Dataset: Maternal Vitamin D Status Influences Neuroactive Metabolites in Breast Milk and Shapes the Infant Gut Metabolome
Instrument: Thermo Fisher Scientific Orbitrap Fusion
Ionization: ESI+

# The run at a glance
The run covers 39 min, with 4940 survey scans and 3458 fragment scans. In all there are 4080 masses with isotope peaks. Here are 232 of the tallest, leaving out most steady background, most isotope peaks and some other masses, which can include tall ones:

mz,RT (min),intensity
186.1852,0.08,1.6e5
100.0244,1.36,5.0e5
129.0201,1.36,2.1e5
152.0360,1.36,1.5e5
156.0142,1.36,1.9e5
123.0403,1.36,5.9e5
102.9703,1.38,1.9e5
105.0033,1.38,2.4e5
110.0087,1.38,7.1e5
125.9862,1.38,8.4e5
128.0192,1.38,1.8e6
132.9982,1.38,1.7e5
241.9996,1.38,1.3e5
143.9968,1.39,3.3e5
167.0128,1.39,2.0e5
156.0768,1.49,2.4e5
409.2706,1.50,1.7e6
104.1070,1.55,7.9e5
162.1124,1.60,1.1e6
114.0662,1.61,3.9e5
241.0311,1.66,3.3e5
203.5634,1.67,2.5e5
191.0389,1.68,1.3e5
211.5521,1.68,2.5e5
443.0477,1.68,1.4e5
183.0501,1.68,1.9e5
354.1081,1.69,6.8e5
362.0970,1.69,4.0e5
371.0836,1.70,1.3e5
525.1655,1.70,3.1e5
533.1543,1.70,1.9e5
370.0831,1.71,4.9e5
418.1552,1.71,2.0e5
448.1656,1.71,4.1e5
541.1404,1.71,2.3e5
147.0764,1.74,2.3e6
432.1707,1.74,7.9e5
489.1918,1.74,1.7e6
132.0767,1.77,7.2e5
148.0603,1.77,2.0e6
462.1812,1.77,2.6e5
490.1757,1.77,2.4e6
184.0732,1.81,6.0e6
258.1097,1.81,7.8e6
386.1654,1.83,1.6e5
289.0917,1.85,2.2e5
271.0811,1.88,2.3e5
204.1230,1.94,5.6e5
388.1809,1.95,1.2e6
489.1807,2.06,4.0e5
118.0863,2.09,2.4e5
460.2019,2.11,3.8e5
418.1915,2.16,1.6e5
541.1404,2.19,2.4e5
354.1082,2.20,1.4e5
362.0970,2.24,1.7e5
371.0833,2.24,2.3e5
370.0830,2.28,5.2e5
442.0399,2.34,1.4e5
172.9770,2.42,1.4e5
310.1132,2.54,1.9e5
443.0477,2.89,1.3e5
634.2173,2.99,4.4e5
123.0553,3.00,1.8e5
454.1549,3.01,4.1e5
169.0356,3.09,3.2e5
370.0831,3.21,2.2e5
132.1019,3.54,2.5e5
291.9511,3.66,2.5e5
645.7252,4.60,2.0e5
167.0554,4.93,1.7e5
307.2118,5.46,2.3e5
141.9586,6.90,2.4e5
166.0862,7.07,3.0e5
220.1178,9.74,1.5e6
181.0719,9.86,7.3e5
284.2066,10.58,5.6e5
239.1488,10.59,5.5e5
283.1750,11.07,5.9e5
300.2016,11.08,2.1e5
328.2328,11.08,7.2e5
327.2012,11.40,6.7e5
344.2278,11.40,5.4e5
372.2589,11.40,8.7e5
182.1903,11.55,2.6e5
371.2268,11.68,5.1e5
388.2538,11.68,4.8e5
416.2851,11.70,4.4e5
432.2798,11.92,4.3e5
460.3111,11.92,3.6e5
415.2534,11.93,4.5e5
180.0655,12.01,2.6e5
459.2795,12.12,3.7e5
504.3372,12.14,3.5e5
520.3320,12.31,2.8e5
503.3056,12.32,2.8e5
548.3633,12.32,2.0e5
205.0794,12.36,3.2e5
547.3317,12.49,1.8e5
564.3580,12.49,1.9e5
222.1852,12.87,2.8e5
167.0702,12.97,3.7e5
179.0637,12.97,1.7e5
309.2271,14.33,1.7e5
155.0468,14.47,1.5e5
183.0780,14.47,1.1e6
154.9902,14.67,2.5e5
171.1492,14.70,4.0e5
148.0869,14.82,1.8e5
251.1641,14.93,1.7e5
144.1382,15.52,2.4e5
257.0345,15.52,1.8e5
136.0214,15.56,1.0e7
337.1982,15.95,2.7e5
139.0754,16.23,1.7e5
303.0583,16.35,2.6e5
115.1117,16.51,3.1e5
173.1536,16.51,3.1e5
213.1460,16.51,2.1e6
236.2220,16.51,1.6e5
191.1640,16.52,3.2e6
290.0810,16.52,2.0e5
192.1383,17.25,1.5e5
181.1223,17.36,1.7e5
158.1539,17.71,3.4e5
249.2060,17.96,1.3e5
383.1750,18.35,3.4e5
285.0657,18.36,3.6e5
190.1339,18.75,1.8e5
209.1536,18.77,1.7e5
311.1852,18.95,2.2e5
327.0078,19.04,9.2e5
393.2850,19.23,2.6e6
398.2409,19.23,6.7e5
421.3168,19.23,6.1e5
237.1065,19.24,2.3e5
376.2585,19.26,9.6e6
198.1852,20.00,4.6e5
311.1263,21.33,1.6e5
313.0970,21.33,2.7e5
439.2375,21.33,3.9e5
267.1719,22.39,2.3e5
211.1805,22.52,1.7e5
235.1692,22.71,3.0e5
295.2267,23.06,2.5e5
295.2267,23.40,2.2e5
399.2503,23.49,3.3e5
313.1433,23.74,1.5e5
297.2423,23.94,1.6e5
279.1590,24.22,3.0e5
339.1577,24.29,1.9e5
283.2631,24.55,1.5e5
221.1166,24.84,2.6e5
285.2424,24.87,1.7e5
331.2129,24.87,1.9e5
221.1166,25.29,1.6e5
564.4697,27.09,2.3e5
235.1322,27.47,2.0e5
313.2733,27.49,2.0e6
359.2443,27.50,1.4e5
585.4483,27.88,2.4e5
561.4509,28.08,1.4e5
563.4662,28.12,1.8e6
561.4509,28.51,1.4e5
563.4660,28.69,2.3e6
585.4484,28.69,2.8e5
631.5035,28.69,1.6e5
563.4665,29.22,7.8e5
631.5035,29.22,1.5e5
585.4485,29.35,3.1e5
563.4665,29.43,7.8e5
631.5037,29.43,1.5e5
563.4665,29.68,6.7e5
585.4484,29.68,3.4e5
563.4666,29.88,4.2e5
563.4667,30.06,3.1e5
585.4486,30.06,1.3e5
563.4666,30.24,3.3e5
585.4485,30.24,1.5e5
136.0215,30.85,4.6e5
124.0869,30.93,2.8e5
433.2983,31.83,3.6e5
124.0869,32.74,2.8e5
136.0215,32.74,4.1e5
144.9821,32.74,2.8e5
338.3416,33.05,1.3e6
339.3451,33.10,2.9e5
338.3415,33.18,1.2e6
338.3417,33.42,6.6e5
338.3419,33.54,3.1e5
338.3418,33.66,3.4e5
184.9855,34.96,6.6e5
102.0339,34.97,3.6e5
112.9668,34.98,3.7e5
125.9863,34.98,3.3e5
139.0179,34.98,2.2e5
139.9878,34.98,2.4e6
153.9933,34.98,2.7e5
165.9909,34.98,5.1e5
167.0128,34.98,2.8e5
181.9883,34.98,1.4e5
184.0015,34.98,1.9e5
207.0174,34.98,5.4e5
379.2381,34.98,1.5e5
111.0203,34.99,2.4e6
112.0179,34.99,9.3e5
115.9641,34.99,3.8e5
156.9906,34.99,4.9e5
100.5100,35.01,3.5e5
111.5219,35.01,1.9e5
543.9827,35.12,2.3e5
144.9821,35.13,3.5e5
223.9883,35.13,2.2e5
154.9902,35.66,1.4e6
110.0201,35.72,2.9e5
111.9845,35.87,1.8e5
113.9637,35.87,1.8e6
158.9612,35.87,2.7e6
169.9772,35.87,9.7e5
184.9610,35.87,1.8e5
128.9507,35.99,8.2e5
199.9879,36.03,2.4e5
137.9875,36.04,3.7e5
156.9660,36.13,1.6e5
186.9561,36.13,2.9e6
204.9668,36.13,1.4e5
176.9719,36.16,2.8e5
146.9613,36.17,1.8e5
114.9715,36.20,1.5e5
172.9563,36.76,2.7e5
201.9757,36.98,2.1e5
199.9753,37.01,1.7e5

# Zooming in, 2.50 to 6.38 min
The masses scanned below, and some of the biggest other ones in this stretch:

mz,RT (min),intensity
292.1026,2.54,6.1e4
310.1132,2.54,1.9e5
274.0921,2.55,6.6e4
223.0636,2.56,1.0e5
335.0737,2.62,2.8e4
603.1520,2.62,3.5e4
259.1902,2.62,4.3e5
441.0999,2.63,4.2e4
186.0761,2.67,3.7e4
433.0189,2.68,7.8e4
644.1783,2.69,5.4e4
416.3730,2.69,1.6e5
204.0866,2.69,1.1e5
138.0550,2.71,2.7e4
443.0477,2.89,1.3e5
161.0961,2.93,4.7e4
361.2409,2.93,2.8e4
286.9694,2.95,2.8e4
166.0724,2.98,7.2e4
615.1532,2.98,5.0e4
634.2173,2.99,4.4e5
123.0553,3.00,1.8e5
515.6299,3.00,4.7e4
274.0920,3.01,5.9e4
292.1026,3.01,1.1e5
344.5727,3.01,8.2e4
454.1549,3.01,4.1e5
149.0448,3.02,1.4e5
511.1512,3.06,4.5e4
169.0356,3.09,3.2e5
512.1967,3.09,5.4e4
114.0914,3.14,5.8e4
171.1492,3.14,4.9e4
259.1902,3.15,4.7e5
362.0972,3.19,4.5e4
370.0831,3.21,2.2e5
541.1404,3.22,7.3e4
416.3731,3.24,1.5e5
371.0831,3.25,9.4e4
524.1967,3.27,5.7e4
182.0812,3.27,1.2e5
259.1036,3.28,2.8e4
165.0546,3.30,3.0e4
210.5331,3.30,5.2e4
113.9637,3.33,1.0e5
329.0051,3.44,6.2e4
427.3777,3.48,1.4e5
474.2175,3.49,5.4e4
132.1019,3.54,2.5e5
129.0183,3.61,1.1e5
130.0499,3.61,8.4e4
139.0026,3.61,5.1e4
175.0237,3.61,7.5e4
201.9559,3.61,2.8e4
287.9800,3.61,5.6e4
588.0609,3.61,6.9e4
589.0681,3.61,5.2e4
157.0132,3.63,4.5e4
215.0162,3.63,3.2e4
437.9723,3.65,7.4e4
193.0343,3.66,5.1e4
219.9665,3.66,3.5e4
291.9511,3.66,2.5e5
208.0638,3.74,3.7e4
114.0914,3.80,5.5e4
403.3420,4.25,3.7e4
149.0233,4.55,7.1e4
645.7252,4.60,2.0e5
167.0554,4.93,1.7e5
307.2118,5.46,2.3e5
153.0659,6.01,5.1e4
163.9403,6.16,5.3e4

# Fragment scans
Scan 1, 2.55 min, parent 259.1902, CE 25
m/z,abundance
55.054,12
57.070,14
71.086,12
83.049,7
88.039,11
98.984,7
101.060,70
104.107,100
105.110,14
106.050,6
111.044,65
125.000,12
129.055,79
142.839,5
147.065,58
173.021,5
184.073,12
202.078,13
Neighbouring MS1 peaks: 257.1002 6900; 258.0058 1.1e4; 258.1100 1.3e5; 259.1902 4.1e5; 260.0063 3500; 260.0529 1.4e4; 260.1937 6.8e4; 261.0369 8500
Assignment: Ion formula C14H27O4+; adduct and structure open.

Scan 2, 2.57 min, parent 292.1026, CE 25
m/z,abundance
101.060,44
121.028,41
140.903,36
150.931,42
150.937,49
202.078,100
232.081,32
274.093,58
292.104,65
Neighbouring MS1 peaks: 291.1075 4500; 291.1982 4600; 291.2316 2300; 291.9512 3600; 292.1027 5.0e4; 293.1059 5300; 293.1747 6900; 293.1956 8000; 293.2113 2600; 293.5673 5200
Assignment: Precursor loses H2O to 274.093, C2H4O2 to 232.081. Peaks explained: 274.093 C11H16NO7+, 232.081 C9H14NO6+, 121.028 C7H5O2+, 101.060 C5H9O2+. C11H18NO8+; most likely C11H17NO8 as [M+H]+. No structure assigned.

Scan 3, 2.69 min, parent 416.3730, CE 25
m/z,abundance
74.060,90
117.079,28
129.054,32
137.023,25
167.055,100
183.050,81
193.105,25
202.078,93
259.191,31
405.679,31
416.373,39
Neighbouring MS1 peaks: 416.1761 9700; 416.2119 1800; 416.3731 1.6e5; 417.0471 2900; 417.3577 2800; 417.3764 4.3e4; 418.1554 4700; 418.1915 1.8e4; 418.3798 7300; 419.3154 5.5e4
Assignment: Best ion formula, uncertain: C24H50NO4+. This scan alone may not settle the call.

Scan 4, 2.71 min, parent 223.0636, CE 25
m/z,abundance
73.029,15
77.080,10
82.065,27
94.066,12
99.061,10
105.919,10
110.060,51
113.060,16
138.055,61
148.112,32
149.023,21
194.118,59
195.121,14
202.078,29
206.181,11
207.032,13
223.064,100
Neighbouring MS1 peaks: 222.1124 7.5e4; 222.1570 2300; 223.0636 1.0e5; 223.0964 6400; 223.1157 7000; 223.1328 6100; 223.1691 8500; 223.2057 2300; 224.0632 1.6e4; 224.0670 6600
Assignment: By mass alone: 113.060 C6H9O2+, 110.060 C6H8NO+, 94.066 C6H8N+, 82.065 C5H8N+, 73.029 C3H5O2+. No confident formula. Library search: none.

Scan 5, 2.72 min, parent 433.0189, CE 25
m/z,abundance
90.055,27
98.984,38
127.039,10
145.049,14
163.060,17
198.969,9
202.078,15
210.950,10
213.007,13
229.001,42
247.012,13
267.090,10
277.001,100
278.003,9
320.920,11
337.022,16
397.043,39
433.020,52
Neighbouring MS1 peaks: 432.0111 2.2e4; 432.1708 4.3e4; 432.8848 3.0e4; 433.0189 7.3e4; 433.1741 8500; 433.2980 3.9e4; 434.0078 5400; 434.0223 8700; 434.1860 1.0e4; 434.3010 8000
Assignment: Precursor loses HCl to 397.043. By mass alone: 127.039 C6H7O3+, 90.055 C3H8NO2+. No confident formula. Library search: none. The spectrum may be mixed.

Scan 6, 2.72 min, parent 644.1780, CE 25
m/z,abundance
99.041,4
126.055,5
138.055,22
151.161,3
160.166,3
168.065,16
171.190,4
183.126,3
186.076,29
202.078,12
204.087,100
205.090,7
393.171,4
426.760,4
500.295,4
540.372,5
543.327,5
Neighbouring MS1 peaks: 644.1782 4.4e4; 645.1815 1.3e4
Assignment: By mass alone: 168.065 C8H10NO3+, 138.055 C7H8NO2+. Formula candidates: C29H37NNaO10P2+, score 0.19. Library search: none.

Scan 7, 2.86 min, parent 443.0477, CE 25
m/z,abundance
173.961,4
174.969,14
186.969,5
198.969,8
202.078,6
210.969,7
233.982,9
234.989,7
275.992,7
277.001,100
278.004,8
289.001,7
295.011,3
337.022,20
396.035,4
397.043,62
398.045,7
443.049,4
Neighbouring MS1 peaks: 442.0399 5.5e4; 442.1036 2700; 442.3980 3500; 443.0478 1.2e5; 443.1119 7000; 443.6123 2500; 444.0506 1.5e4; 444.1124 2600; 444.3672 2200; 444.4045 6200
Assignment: Precursor loses CH2O2 to 397.043. No confident formula. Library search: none.

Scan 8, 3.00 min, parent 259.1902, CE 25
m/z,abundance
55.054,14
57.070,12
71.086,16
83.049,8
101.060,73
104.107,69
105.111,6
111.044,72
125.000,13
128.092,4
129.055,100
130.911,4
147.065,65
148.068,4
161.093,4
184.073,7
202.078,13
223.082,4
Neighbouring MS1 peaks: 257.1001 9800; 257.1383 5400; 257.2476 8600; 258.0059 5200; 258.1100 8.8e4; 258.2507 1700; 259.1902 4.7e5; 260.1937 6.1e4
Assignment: Peaks explained: 147.065 C6H11O4+, 129.055 C6H9O3+, 111.044 C6H7O2+, 101.060 C5H9O2+, 71.086 C5H11+, 55.054 C4H7+. [M+H]+ of C14H26O4; probably Mono(2-ethylhexyl) adipate, CCCCC(CC)COC(=O)CCCCC(=O)O or a near isomer. Class: Fatty Acyls.
Ranked candidates for C14H26O4 [M+H]+:
Mono(2-ethylhexyl) adipate, CCCCC(CC)COC(=O)CCCCC(=O)O 20%
Diisobutyl adipate, CC(C)COC(=O)CCCCC(=O)OCC(C)C 4%
not listed 76%

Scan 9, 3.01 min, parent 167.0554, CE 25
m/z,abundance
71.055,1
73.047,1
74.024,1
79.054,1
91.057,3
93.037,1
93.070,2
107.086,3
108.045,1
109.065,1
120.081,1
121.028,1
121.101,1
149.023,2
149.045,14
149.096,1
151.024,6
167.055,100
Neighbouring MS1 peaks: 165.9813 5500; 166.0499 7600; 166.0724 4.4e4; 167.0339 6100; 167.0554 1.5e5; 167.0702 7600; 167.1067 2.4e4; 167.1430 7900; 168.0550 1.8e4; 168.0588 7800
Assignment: Likely siloxane background ion.

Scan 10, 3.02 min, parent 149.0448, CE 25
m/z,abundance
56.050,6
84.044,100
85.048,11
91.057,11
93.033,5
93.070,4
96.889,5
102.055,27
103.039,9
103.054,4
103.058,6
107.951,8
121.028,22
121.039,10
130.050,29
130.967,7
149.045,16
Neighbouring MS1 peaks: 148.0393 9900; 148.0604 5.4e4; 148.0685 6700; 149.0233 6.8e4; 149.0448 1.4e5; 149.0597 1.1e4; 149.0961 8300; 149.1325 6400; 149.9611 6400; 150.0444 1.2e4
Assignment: By mass alone: 103.039 C4H7O3+, 84.044 C4H6NO+, 56.050 C3H6N+. No confident formula. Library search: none.

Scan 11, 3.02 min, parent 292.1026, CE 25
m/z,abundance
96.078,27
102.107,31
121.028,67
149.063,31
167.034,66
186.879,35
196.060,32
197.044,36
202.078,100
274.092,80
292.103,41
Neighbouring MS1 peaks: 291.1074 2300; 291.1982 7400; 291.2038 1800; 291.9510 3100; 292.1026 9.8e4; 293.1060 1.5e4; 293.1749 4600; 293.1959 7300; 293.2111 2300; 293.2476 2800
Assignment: Precursor loses H2O to 274.092. Peaks explained: 274.092 C11H16NO7+, 167.034 C8H7O4+, 121.028 C7H5O2+. C11H18NO8+; most likely C11H17NO8 as [M+H]+. No structure assigned.
Ranked candidates:
5-N-Acetyl-2-deoxy-2,3-didehydro-neuraminic acid, CC(=O)NC1C(O)C=C(C(=O)O)OC1C(O)C(O)CO as [M+H]+ 44%
N-acetylneuraminate, CC(=O)NC1C(O)CC(O)(C(=O)O)OC1C(O)C(O)CO as [M+H-H2O]+ 23%
Aceneuramic acid, CC(=O)NC(C(O)CC(=O)C(=O)O)C(O)C(O)C(O)CO as [M+H-H2O]+ 8%
CC(=O)NC(C(O)C(O)CO)C1OC(O)(C(=O)O)CC1O as [M+H-H2O]+ 7%
not listed 18%

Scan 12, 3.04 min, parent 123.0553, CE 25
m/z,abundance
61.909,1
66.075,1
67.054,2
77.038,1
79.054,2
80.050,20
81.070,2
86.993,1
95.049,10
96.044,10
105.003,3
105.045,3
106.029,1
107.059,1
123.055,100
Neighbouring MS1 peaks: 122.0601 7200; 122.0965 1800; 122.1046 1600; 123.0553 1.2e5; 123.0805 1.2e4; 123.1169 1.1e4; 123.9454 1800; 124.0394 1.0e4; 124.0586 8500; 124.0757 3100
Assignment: Precursor loses H2O to 105.045, HCN to 96.044, HNCO to 80.050. Likely Nicotinamide, NC(=O)c1cccnc1 (C6H6N2O, [M+H]+). Class: Pyridines and derivatives.
Ranked candidates for C6H6N2O [M+H]+:
Nicotinamide, NC(=O)c1cccnc1 81%
not listed 19%

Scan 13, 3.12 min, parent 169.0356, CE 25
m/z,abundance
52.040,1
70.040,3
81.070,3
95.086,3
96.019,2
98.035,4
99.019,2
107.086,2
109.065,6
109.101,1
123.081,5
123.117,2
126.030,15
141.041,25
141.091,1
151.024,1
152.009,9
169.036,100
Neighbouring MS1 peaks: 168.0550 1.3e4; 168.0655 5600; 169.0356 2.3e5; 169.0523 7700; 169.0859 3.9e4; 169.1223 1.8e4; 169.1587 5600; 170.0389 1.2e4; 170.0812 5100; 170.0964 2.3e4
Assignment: Precursor loses NH3 to 152.009, CO to 141.041, HNCO to 126.030. Tentatively Uric acid, O=c1[nH]c(=O)c2[nH]c(O)nc2[nH]1 (C5H4N4O3, [M+H]+).
Ranked candidates for C5H4N4O3 [M+H]+:
Uric acid, O=c1[nH]c(=O)c2[nH]c(O)nc2[nH]1 60%
2,4-dihydro-1H-pyrazolo[4,3-d]pyrimidine-3,5,7-trione, O=c1[nH]c(=O)c2[nH][nH]c(=O)c2[nH]1 16%
5-amino-3,6-dihydro-[1,3]oxazolo[4,5-d]pyrimidine-2,7-dione, Nc1nc2[nH]c(=O)oc2c(=O)[nH]1 6%
not listed 18%

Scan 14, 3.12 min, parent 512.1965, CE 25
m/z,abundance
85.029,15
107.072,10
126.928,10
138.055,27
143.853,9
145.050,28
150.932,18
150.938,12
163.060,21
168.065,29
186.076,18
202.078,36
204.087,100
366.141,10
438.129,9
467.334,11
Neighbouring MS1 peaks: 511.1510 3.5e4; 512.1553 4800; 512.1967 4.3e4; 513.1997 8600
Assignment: [M+H-H2O]+ of C20H35NO15; probably Glycan Le-X Trisaccharide, CC(=O)NC1C(O)OC(CO)C(OC2OC(CO)C(O)C(O)C2O)C1OC1OC(C)C(O)C(O)C1O or a near isomer.
Ranked candidates for C20H35NO15 [M+H-H2O]+:
Glycan Le-X Trisaccharide, CC(=O)NC1C(O)OC(CO)C(OC2OC(CO)C(O)C(O)C2O)C1OC1OC(C)C(O)C(O)C1O 23%
globo-H, CC(=O)NC1C(O)OC(CO)C(O)C1OC1OC(CO)C(O)C(O)C1OC1OC(C)C(O)C(O)C1O 5%
alpha-Fucp-(1->6)-Galp-(1->4)-GlcpNAc, CC(=O)NC1C(O)OC(CO)C(OC2OC(COC3OC(C)C(O)C(O)C3O)C(O)C(O)C2O)C1O 4%
CC(=O)NC(C=O)C(O)C(OC1OC(CO)C(O)C(O)C1OC1OC(C)C(O)C(O)C1O)C(O)CO 3%
Glycan Le-A Trisaccharide, CC(=O)NC1C(O)OC(CO)C(OC2OC(C)C(O)C(O)C2O)C1OC1OC(CO)C(O)C(O)C1O 3%
not listed 62%

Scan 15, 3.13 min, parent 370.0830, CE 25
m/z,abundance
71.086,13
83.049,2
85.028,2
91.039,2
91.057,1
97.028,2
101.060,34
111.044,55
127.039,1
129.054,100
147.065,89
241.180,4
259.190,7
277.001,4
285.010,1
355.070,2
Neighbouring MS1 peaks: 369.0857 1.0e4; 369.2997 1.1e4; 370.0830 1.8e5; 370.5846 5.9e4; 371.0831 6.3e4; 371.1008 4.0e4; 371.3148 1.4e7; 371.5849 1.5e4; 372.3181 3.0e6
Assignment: Reads as magnesium adduct ion (MgC10H20NO12+).

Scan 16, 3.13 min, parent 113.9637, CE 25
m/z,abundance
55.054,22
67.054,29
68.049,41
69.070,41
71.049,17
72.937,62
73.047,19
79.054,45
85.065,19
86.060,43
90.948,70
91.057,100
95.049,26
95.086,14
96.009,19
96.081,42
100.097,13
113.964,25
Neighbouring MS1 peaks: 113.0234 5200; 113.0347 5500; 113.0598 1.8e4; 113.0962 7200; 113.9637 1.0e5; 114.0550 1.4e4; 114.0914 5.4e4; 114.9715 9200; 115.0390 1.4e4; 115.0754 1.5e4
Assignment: No confident formula. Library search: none.

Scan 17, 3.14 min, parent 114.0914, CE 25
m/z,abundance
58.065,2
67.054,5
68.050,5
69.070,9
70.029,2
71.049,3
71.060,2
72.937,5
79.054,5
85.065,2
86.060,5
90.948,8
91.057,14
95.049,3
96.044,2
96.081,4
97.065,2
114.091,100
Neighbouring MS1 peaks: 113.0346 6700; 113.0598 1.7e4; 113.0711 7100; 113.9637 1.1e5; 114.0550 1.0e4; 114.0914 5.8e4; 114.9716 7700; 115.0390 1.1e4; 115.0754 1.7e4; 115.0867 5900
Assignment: Precursor loses C2H4 to 86.060, H2O + NH3 to 79.054, CH3NO to 69.070, C2H6O to 68.050. C6H12NO+; most likely C6H11NO as [M+H]+. No structure assigned. The spectrum may be mixed.
Ranked candidates:
Caprolactam, OC1=NCCCCC1 as [M+H]+ 18%
Leucine, CC(C)CC(N)C(=O)O as [M+H-H2O]+ 5%
Aminocaproic acid, NCCCCCC(=O)O as [M+H-H2O]+ 4%
not listed 73%

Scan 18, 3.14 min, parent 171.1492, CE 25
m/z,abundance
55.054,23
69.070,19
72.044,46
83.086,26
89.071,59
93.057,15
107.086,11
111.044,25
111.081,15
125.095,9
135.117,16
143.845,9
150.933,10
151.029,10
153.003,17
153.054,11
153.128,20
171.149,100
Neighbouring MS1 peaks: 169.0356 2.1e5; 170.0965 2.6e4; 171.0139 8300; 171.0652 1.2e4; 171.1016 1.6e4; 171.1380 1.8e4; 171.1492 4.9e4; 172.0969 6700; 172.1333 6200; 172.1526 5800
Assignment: Best ion formula, uncertain: C9H19N2O+. The spectrum may be mixed.
Ranked candidates for C9H18N2O [M+H]+:
3-Cyclohexyl-1,1-dimethylurea, CN(C)C(=O)NC1CCCCC1 11%
not listed 89%

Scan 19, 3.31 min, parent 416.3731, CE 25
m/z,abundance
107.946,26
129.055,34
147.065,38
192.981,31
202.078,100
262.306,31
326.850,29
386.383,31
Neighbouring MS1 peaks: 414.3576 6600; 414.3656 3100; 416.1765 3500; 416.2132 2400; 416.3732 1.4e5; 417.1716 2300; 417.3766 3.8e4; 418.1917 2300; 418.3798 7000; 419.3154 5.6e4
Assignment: Best ion formula, uncertain: C24H50NO4+.

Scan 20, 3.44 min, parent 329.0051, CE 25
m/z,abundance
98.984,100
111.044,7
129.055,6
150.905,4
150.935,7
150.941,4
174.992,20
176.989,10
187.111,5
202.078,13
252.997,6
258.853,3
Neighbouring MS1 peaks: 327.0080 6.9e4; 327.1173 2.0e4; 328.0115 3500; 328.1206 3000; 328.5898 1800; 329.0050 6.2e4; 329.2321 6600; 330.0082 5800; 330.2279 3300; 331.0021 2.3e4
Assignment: Best ion formula, uncertain: C9H19Cl3O4P+. What was isolated is the M+2 isotope of that ion.

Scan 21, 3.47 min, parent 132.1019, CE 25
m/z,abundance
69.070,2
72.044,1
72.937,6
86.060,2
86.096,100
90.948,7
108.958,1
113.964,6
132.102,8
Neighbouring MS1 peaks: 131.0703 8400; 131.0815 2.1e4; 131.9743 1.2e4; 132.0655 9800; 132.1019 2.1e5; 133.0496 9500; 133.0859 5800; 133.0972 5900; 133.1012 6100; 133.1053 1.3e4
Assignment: Precursor loses CH2O2 to 86.096. [M+H]+ of C6H13NO2; a weak lead is Isoleucine, CCC(C)C(N)C(=O)O or something close to it.

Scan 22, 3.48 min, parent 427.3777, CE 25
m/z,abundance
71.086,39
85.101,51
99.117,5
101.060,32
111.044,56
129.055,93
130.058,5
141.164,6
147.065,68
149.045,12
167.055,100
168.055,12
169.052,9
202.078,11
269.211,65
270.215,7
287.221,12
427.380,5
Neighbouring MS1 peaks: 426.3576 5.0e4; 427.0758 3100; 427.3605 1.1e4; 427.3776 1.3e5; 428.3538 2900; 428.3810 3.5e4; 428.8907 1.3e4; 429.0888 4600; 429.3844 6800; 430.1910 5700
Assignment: C26H51O4+; most likely C26H50O4 as [M+H]+. No structure assigned.
Ranked candidates for C26H50O4 [M+H]+:
bis(8-methylnonyl) hexanedioate, CC(C)CCCCCCCOC(=O)CCCCC(=O)OCCCCCCCC(C)C 21%
didecyl hexanedioate, CCCCCCCCCCOC(=O)CCCCC(=O)OCCCCCCCCCC 5%
CC(C)CCCC(C)CCOC(=O)CCCCC(=O)OCCC(C)CCCC(C)C (in silico) 4%
bis(5-methyl-2-propan-2-ylhexyl) hexanedioate, CC(C)CCC(COC(=O)CCCCC(=O)OCC(CCC(C)C)C(C)C)C(C)C 4%
bis(2-ethyloctyl) hexanedioate, CCCCCCC(CC)COC(=O)CCCCC(=O)OCC(CC)CCCCCC 4%
not listed 62%

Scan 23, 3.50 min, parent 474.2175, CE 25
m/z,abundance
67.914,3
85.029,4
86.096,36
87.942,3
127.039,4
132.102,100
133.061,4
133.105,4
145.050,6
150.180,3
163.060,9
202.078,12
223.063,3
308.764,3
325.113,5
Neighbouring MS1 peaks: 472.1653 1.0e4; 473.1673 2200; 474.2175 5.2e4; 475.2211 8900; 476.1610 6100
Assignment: Formula candidates: C18H36NO13+, score 0.77. Under C18H36NO13+: fragments: 163.060 C6H11O5+, 145.050 C6H9O4+. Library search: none.

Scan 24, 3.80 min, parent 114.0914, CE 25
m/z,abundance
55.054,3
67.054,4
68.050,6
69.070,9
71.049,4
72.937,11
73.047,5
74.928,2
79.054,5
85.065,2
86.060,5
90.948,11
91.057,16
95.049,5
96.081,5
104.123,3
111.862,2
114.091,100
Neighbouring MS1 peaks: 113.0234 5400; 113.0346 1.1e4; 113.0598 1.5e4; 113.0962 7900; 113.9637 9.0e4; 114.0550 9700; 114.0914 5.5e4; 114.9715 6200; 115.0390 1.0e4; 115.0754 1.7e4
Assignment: Precursor loses H2O to 96.081, H2O + NH3 to 79.054, CH3NO to 69.070, C2H6O to 68.050. C6H12NO+; most likely C6H11NO as [M+H]+. No structure assigned. The spectrum may be mixed.

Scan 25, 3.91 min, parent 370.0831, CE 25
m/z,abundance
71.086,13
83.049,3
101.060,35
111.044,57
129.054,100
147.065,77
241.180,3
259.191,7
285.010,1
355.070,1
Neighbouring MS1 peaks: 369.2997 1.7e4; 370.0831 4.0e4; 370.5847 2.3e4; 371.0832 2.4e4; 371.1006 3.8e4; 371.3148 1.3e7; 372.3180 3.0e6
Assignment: Reads as magnesium adduct ion (MgC10H20NO12+). The spectrum may be mixed.

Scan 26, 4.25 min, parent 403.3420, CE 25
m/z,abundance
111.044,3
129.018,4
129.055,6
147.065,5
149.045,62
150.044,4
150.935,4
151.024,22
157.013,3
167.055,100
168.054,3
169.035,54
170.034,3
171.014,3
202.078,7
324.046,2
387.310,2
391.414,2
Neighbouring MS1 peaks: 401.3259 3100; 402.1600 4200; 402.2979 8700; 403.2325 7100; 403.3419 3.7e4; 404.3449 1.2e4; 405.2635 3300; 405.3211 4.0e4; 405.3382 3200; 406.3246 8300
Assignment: Likely siloxane background ion.

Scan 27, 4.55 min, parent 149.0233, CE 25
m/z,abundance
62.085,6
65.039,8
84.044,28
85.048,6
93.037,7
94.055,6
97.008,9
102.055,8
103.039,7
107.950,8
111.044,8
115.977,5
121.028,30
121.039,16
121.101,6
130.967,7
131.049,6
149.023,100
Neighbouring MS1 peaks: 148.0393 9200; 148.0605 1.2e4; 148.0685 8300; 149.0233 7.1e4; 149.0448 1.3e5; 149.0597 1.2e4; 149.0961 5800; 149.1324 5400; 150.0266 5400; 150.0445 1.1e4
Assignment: Precursor loses CO to 121.028. Peaks explained: 121.028 C7H5O2+, 65.039 C5H5+. Ion formula C8H5O3+; adduct and structure open. The spectrum may be mixed.

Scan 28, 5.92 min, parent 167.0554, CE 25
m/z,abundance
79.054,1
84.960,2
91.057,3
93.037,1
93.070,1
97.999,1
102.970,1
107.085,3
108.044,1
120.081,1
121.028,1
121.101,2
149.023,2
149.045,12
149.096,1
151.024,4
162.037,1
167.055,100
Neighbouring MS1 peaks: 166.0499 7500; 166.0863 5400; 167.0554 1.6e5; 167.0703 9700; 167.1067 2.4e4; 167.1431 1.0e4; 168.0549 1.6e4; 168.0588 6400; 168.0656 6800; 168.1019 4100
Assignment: Likely siloxane background ion.

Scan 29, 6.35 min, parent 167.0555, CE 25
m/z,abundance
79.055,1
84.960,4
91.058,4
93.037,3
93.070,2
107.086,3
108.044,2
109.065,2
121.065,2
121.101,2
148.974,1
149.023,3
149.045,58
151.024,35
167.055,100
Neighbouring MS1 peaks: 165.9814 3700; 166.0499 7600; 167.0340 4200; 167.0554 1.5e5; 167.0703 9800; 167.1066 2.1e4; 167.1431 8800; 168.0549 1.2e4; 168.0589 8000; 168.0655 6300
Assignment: Likely siloxane background ion.

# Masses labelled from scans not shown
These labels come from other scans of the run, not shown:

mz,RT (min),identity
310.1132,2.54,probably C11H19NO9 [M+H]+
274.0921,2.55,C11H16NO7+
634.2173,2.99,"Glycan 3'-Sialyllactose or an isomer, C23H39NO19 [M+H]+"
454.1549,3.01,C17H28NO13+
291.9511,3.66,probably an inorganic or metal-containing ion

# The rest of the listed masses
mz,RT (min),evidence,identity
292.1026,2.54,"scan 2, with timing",probably [M+H-H2O]+ of the molecule that gives 310.1132 (C11H19NO9)
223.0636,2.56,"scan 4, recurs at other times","unassigned (perhaps background, or a peak's tail)"
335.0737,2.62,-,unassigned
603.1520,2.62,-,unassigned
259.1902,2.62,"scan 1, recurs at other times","C14H27O4+ (perhaps background, or a peak's tail)"
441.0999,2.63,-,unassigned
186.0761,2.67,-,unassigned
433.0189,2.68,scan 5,unassigned
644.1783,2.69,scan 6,unassigned
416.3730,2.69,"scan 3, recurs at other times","tentatively C24H50NO4+ (perhaps background, or a peak's tail)"
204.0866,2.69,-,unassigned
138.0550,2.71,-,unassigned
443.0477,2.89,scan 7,unassigned
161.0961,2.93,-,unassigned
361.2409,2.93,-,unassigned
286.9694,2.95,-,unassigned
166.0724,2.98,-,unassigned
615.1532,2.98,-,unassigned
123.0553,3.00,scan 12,"likely Nicotinamide, C6H6N2O [M+H]+"
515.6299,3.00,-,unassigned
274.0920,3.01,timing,probably [M+H-H2O]+ of the molecule that gives 292.1026 (C11H17NO8)
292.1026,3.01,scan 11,probably C11H17NO8 [M+H]+
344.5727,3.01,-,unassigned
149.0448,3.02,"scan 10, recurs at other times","unassigned (perhaps background, or a peak's tail)"
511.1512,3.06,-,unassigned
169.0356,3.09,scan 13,"tentatively Uric acid, C5H4N4O3 [M+H]+"
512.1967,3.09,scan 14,"likely Glycan Le-X Trisaccharide or an isomer, C20H35NO15 [M+H-H2O]+"
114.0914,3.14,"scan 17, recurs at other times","probably C6H11NO [M+H]+ (the spectrum may be mixed) (perhaps background, or a peak's tail)"
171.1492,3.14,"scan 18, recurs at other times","tentatively C9H19N2O+ (the spectrum may be mixed) (perhaps background, or a peak's tail)"
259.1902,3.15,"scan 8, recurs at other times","likely Mono(2-ethylhexyl) adipate or an isomer, C14H26O4 [M+H]+, usually a lab contaminant (perhaps background, or a peak's tail)"
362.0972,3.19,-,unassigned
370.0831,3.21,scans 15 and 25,probably a magnesium adduct ion
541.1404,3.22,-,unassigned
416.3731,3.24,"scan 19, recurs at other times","tentatively C24H50NO4+ (perhaps background, or a peak's tail)"
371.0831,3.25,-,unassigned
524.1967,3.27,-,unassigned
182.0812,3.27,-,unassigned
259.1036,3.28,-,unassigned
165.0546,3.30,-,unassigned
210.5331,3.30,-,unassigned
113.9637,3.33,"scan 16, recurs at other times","unassigned (perhaps background, or a peak's tail)"
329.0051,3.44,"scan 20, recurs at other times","perhaps an isotope peak of C9H19Cl3O4P+ (perhaps background, or a peak's tail)"
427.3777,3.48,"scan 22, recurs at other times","probably C26H50O4 [M+H]+ (perhaps background, or a peak's tail)"
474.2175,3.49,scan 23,unassigned
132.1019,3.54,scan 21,"tentatively Isoleucine or an isomer, C6H13NO2 [M+H]+"
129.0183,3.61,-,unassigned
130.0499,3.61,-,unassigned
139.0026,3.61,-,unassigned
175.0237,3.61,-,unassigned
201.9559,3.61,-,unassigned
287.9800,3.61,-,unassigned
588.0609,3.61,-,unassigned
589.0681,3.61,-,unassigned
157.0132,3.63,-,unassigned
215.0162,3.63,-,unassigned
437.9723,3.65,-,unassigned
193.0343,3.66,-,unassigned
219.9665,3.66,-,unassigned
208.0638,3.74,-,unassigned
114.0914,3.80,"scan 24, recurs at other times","probably C6H11NO [M+H]+ (the spectrum may be mixed) (perhaps background, or a peak's tail)"
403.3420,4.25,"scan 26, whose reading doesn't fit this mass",unassigned
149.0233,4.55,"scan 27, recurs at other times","probably C8H5O3+ (the spectrum may be mixed) (perhaps background, or a peak's tail)"
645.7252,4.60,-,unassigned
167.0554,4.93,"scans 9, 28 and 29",probably a siloxane background ion
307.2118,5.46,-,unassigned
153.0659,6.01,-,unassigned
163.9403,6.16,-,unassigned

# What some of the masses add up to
- At 2.54 min, 2 masses probably come from one molecule, C11H19NO9: 310.1132 [M+H]+ and 292.1026 [M+H-H2O]+.
- At 3.01 min, 2 masses probably come from one molecule, C11H17NO8: 292.1026 [M+H]+ and 274.0920 [M+H-H2O]+.